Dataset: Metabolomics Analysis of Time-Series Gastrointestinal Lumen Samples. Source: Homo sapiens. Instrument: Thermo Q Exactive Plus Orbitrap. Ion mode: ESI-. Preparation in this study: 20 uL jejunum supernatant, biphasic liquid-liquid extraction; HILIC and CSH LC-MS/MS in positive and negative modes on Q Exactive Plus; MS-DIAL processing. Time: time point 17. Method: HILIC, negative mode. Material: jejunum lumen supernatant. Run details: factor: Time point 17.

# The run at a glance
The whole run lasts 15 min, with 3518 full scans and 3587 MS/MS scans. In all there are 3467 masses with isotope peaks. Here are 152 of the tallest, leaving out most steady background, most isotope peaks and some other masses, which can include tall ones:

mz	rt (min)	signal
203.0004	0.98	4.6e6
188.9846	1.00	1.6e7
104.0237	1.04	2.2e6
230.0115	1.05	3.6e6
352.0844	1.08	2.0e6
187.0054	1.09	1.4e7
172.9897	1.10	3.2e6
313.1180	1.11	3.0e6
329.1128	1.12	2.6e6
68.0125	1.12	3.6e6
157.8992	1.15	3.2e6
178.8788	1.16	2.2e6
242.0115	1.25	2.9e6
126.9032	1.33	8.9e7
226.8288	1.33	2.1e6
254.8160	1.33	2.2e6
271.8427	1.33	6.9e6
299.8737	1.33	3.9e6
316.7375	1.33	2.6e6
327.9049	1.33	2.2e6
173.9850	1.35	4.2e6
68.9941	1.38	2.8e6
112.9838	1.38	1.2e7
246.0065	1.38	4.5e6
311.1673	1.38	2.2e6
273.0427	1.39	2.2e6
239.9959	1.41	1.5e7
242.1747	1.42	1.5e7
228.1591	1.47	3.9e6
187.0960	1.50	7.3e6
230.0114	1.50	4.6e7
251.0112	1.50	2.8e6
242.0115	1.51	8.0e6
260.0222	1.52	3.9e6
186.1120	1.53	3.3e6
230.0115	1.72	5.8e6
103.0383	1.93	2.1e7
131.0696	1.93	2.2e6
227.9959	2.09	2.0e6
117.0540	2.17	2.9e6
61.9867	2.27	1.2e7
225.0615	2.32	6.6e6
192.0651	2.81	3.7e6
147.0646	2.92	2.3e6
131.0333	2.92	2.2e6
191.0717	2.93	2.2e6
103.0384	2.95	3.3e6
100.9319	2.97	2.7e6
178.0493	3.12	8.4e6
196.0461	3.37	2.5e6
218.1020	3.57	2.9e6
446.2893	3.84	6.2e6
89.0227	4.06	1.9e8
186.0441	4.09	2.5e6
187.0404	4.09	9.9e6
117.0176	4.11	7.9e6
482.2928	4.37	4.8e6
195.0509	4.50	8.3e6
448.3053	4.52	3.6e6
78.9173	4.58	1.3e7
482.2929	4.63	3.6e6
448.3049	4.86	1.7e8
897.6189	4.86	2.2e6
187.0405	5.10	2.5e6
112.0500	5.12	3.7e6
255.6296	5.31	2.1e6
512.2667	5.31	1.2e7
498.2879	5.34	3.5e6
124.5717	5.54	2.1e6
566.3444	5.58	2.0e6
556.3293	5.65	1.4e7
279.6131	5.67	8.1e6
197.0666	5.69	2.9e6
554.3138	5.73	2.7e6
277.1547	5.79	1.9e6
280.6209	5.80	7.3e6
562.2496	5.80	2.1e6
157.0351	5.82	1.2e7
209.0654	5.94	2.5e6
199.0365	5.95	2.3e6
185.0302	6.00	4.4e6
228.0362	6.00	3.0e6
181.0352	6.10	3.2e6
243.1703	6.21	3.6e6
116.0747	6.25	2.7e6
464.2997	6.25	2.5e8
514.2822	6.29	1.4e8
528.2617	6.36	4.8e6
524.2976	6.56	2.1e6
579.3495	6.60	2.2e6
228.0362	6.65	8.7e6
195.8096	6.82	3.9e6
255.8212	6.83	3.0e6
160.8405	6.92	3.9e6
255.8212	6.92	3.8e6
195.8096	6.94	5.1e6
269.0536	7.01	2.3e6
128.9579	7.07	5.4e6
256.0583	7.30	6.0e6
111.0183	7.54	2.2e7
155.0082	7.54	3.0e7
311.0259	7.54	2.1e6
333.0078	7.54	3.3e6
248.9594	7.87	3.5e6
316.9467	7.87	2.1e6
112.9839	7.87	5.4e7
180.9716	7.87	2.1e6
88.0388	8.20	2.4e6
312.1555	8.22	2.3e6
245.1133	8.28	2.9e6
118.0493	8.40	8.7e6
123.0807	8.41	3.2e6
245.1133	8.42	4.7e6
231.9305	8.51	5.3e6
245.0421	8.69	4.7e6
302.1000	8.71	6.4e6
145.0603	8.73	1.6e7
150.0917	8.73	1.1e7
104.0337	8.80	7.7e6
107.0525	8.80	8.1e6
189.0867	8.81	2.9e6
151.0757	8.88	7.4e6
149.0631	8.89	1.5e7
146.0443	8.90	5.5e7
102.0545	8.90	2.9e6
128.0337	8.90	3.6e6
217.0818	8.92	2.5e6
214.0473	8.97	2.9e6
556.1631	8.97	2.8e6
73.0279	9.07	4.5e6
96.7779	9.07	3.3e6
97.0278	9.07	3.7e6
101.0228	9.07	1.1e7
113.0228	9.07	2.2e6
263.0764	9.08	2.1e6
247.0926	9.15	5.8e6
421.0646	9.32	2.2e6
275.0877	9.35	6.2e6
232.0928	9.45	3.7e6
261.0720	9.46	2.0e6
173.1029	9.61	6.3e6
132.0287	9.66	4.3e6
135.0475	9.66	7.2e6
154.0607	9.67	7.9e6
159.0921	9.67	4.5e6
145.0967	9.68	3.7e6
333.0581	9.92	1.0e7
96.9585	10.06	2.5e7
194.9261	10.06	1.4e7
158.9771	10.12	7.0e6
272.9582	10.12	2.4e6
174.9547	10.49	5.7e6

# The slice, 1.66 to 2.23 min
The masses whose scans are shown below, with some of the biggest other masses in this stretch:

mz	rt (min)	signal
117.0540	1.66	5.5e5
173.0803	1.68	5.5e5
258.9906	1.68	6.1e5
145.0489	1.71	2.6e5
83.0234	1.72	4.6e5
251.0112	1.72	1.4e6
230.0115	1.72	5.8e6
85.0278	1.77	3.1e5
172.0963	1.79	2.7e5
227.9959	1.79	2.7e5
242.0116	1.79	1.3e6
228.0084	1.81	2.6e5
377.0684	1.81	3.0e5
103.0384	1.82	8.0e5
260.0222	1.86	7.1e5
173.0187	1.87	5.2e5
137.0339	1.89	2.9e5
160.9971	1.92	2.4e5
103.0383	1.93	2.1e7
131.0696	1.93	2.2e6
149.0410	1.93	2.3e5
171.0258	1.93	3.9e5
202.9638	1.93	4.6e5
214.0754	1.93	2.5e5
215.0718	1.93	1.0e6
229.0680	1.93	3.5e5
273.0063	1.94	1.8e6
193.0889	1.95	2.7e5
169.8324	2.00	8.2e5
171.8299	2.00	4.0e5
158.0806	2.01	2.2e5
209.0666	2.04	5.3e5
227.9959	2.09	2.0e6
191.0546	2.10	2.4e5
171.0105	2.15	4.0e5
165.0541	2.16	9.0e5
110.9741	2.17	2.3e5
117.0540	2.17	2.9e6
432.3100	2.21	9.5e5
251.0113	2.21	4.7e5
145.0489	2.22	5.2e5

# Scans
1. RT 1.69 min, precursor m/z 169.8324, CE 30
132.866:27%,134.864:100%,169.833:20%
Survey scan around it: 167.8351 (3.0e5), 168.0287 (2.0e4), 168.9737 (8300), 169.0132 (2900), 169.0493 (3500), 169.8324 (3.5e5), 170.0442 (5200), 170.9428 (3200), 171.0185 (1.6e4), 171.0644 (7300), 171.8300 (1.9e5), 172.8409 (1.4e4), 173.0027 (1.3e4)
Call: Reads as inorganic or metal-containing ion. This scan alone may not settle the call. Confidence 0.78.

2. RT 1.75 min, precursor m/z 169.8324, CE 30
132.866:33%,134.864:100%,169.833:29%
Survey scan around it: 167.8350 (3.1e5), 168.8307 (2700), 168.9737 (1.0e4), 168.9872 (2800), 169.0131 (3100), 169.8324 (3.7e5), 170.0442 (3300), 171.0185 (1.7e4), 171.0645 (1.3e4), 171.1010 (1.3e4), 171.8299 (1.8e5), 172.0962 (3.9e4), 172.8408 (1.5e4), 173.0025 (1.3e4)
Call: Reads as inorganic or metal-containing ion. This scan alone may not settle the call. Confidence 0.78.

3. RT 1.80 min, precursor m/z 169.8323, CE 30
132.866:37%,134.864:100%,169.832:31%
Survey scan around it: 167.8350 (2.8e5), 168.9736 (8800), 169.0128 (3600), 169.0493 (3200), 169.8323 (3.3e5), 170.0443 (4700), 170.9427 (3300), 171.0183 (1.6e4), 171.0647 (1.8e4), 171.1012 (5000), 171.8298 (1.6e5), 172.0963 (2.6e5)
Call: Reads as inorganic or metal-containing ion. This scan alone may not settle the call. Confidence 0.78.

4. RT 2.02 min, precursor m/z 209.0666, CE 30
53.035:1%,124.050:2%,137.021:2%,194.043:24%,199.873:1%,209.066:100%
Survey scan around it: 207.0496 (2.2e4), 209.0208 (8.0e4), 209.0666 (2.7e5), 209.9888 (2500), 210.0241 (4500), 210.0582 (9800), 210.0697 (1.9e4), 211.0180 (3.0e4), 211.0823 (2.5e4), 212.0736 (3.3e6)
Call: Likely 1,3,7-trimethyluric acid, Cn1c(=O)c2c(nc(O)n2C)n(C)c1=O (C8H10N4O3, [M-H]-). Confidence 0.75. Class: Imidazopyrimidines.
Candidates for C8H10N4O3 [M-H]-, with the chance of each: 1,3,7-trimethyluric acid, Cn1c(=O)c2c(nc(O)n2C)n(C)c1=O 0.75 | 1,7,9-trimethyl-3H-purine-2,6,8-trione, Cn1c(=O)[nH]c2c(c1=O)n(C)c(=O)n2C 0.04 | 1,3,9-trimethyluric acid, Cn1c(=O)c2[nH]c(=O)n(C)c2n(C)c1=O 0.03 | not listed 0.18
Annotated peaks: 124.050 C5H6N3O- (loss of C3H3NO2) | 209.066 C8H9N4O3- (precursor)

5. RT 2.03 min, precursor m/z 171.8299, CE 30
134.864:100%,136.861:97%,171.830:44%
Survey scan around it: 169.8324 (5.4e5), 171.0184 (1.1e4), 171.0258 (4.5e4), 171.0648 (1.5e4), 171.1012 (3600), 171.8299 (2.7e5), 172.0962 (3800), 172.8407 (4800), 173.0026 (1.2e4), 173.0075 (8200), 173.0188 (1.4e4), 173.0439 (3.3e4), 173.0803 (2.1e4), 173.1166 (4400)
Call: Reads as inorganic or metal-containing ion. This scan alone may not settle the call. Confidence 0.78.

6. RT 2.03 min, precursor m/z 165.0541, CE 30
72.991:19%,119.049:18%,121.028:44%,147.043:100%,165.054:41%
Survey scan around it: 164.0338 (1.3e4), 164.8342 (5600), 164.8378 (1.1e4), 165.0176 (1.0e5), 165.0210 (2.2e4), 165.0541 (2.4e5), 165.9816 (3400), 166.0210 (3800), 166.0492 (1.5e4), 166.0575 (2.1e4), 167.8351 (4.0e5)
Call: Ion formula C9H9O3-; adduct and structure open. Confidence 1.00.
Annotated peaks: 72.991 C2HO3- (loss of C7H8) | 119.049 C8H7O- (loss of CH2O2) | 121.028 C7H5O2- (loss of C2H4O) | 147.043 C9H7O2- (loss of H2O) | 165.054 C9H9O3- (precursor)

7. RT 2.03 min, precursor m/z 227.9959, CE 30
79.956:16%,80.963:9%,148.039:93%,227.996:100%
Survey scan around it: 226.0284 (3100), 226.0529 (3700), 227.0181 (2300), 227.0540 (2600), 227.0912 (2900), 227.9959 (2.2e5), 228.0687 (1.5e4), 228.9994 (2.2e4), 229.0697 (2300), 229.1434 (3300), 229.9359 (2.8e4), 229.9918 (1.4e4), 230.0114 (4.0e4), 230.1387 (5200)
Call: C8H6NO5S-; most likely C8H7NO5S as [M-H]-. No structure assigned. Confidence 1.00.
Candidates for C8H7NO5S [M-H]-, with the chance of each: (2-oxo-1,3-dihydroindol-5-yl) hydrogen sulfate, O=C1Cc2cc(OS(=O)(=O)O)ccc2N1 0.24 | (5-hydroxy-1H-indol-6-yl) hydrogen sulfate, O=S(=O)(O)Oc1cc2[nH]ccc2cc1O 0.06 | 5,6-dihydroxyindole-1-sulfonic acid, O=S(=O)(O)n1ccc2cc(O)c(O)cc21 0.05 | not listed 0.65
Annotated peaks: 80.963 HO3S- | 148.039 C8H6NO2- (loss of SO3) | 227.996 C8H6NO5S- (precursor)

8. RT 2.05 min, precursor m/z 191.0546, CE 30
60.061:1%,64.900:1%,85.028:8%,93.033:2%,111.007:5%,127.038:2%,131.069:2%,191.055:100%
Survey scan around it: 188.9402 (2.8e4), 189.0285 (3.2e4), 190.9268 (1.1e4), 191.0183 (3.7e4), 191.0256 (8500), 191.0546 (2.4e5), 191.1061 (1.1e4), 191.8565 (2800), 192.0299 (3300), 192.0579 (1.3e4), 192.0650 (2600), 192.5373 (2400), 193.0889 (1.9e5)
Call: Ion formula C7H11O6-; adduct and structure open. Confidence 1.00. Class: Organooxygen compounds.
Annotated peaks: 85.028 C4H5O2- | 93.033 C6H5O- | 111.007 C5H3O3- | 127.038 C6H7O3- (loss of CH2O2 + H2O) | 191.055 C7H11O6- (precursor)

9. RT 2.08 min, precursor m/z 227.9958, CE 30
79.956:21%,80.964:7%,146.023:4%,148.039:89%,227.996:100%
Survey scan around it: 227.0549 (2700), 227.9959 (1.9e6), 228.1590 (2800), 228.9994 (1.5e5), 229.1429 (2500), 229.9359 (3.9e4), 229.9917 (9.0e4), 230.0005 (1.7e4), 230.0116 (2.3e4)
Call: C8H6NO5S-; most likely C8H7NO5S as [M-H]-. No structure assigned. Confidence 1.00.
Candidates for C8H7NO5S [M-H]-, with the chance of each: (2-oxo-1,3-dihydroindol-5-yl) hydrogen sulfate, O=C1Cc2cc(OS(=O)(=O)O)ccc2N1 0.24 | (5-hydroxy-1H-indol-6-yl) hydrogen sulfate, O=S(=O)(O)Oc1cc2[nH]ccc2cc1O 0.06 | 5,6-dihydroxyindole-1-sulfonic acid, O=S(=O)(O)n1ccc2cc(O)c(O)cc21 0.05 | not listed 0.65
Annotated peaks: 80.964 HO3S- | 148.039 C8H6NO2- (loss of SO3) | 227.996 C8H6NO5S- (precursor)

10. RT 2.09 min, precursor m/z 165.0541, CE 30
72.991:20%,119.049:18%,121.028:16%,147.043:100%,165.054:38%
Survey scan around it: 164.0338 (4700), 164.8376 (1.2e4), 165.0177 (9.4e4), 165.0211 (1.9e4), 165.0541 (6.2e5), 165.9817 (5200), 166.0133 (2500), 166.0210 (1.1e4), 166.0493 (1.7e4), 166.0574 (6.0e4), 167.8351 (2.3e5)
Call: Ion formula C9H9O3-; adduct and structure open. Confidence 1.00.
Annotated peaks: 72.991 C2HO3- (loss of C7H8) | 119.049 C8H7O- (loss of CH2O2) | 121.028 C7H5O2- (loss of C2H4O) | 147.043 C9H7O2- (loss of H2O) | 165.054 C9H9O3- (precursor)

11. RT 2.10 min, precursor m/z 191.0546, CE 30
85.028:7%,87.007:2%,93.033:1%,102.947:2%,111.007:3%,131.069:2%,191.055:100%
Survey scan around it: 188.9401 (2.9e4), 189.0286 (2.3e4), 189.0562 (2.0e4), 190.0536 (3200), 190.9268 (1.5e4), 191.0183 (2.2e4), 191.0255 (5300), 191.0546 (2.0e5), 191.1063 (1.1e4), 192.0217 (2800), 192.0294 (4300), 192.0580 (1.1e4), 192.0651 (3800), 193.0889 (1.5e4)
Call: Ion formula C7H11O6-; adduct and structure open. Confidence 1.00. Class: Organooxygen compounds.
Annotated peaks: 85.028 C4H5O2- | 87.007 C3H3O3- | 93.033 C6H5O- | 111.007 C5H3O3- | 191.055 C7H11O6- (precursor)

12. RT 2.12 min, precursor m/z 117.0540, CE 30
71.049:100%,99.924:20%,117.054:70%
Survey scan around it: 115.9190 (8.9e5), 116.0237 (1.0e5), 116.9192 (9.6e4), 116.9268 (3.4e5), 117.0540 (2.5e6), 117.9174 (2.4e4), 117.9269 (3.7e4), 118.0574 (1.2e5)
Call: Ion formula C5H9O3-; adduct and structure open. Confidence 1.00. Class: Fatty Acyls.
Annotated peaks: 71.049 C4H7O- (loss of CH2O2) | 117.054 C5H9O3- (precursor)

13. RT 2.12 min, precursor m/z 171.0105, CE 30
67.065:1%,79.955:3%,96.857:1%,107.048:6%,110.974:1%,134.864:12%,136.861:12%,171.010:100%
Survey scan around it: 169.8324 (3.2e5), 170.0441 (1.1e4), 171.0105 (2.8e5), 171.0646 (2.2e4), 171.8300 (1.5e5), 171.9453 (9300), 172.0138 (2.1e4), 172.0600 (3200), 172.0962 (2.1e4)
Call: Ion formula C7H7O3S-; adduct and structure open.

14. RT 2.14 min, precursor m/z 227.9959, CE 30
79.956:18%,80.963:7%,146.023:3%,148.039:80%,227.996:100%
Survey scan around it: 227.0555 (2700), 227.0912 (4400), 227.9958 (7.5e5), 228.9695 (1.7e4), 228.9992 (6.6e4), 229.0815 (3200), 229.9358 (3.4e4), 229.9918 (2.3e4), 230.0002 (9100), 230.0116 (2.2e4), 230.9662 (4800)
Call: C8H6NO5S-; most likely C8H7NO5S as [M-H]-. No structure assigned. Confidence 1.00.
Candidates for C8H7NO5S [M-H]-, with the chance of each: (2-oxo-1,3-dihydroindol-5-yl) hydrogen sulfate, O=C1Cc2cc(OS(=O)(=O)O)ccc2N1 0.24 | (5-hydroxy-1H-indol-6-yl) hydrogen sulfate, O=S(=O)(O)Oc1cc2[nH]ccc2cc1O 0.06 | 5,6-dihydroxyindole-1-sulfonic acid, O=S(=O)(O)n1ccc2cc(O)c(O)cc21 0.05 | not listed 0.65
Annotated peaks: 80.963 HO3S- | 148.039 C8H6NO2- (loss of SO3) | 227.996 C8H6NO5S- (precursor)

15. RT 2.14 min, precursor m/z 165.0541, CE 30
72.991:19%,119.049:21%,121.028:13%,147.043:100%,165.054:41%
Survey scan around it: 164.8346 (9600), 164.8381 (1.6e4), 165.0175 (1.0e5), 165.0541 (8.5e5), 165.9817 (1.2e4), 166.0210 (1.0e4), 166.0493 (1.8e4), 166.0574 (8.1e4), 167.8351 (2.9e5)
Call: Ion formula C9H9O3-; adduct and structure open. Confidence 1.00.
Annotated peaks: 72.991 C2HO3- (loss of C7H8) | 119.049 C8H7O- (loss of CH2O2) | 121.028 C7H5O2- (loss of C2H4O) | 147.043 C9H7O2- (loss of H2O) | 165.054 C9H9O3- (precursor)

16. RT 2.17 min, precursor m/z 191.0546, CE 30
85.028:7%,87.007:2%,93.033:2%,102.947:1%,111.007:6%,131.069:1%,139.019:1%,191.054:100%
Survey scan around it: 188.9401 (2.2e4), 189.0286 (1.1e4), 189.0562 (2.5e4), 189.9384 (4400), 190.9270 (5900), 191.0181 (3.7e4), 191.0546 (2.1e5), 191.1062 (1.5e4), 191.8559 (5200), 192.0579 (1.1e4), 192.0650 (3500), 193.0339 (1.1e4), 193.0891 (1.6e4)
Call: Ion formula C7H11O6-; adduct and structure open. Confidence 1.00. Class: Organooxygen compounds.
Annotated peaks: 85.028 C4H5O2- | 87.007 C3H3O3- | 93.033 C6H5O- | 111.007 C5H3O3- | 191.054 C7H11O6- (precursor)

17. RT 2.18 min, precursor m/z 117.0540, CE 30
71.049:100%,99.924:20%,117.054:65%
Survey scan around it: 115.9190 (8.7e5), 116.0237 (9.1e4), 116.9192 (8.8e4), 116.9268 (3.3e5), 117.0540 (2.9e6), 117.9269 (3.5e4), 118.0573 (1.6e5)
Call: Ion formula C5H9O3-; adduct and structure open. Confidence 1.00. Class: Fatty Acyls.
Annotated peaks: 71.049 C4H7O- (loss of CH2O2) | 117.054 C5H9O3- (precursor)

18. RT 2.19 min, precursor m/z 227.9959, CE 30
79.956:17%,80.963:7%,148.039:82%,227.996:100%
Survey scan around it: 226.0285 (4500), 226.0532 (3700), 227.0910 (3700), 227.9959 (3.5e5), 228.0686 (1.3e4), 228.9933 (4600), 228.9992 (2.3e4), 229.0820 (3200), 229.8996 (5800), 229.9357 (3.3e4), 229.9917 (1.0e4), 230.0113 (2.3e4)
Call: C8H6NO5S-; most likely C8H7NO5S as [M-H]-. No structure assigned. Confidence 1.00.
Candidates for C8H7NO5S [M-H]-, with the chance of each: (2-oxo-1,3-dihydroindol-5-yl) hydrogen sulfate, O=C1Cc2cc(OS(=O)(=O)O)ccc2N1 0.24 | (5-hydroxy-1H-indol-6-yl) hydrogen sulfate, O=S(=O)(O)Oc1cc2[nH]ccc2cc1O 0.06 | 5,6-dihydroxyindole-1-sulfonic acid, O=S(=O)(O)n1ccc2cc(O)c(O)cc21 0.05 | not listed 0.65
Annotated peaks: 80.963 HO3S- | 148.039 C8H6NO2- (loss of SO3) | 227.996 C8H6NO5S- (precursor)

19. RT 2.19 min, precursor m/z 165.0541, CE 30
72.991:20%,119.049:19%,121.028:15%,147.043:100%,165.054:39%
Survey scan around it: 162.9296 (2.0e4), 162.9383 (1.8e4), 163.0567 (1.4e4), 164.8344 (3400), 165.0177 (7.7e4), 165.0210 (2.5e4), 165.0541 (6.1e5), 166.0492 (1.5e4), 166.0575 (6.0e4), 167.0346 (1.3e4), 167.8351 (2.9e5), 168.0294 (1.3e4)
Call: Ion formula C9H9O3-; adduct and structure open. Confidence 1.00.
Annotated peaks: 72.991 C2HO3- (loss of C7H8) | 119.049 C8H7O- (loss of CH2O2) | 121.028 C7H5O2- (loss of C2H4O) | 147.043 C9H7O2- (loss of H2O) | 165.054 C9H9O3- (precursor)

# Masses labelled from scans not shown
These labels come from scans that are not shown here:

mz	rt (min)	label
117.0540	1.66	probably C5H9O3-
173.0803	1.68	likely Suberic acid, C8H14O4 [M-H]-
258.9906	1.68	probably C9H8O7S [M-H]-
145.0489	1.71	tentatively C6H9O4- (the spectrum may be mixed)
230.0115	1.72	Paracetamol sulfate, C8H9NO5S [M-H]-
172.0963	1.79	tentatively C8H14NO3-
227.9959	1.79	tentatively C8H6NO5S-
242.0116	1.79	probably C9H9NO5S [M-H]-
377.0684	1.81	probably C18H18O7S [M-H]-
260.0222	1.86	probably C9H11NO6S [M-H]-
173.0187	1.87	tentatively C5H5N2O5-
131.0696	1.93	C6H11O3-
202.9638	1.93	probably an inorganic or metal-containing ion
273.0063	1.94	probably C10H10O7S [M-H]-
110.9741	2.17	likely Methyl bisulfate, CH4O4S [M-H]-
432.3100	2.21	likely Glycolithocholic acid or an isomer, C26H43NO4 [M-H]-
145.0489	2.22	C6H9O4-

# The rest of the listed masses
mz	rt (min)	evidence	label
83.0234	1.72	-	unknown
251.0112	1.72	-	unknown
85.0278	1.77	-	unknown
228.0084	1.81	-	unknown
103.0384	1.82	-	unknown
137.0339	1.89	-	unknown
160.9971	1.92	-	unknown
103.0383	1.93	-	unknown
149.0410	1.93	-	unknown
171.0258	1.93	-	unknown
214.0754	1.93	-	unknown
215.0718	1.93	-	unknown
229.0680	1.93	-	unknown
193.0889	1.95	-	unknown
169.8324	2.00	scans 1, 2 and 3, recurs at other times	probably an inorganic or metal-containing ion (perhaps background, or a peak's tail)
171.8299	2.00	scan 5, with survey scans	probably an isotope peak of 169.8324
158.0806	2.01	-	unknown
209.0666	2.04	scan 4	likely 1,3,7-trimethyluric acid, C8H10N4O3 [M-H]-
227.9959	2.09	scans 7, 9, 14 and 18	probably C8H7NO5S [M-H]-
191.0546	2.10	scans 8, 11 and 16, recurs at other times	C7H11O6- (perhaps background, or a peak's tail)
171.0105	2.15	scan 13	probably C7H7O3S-
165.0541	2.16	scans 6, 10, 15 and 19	C9H9O3-
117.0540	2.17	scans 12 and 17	C5H9O3-
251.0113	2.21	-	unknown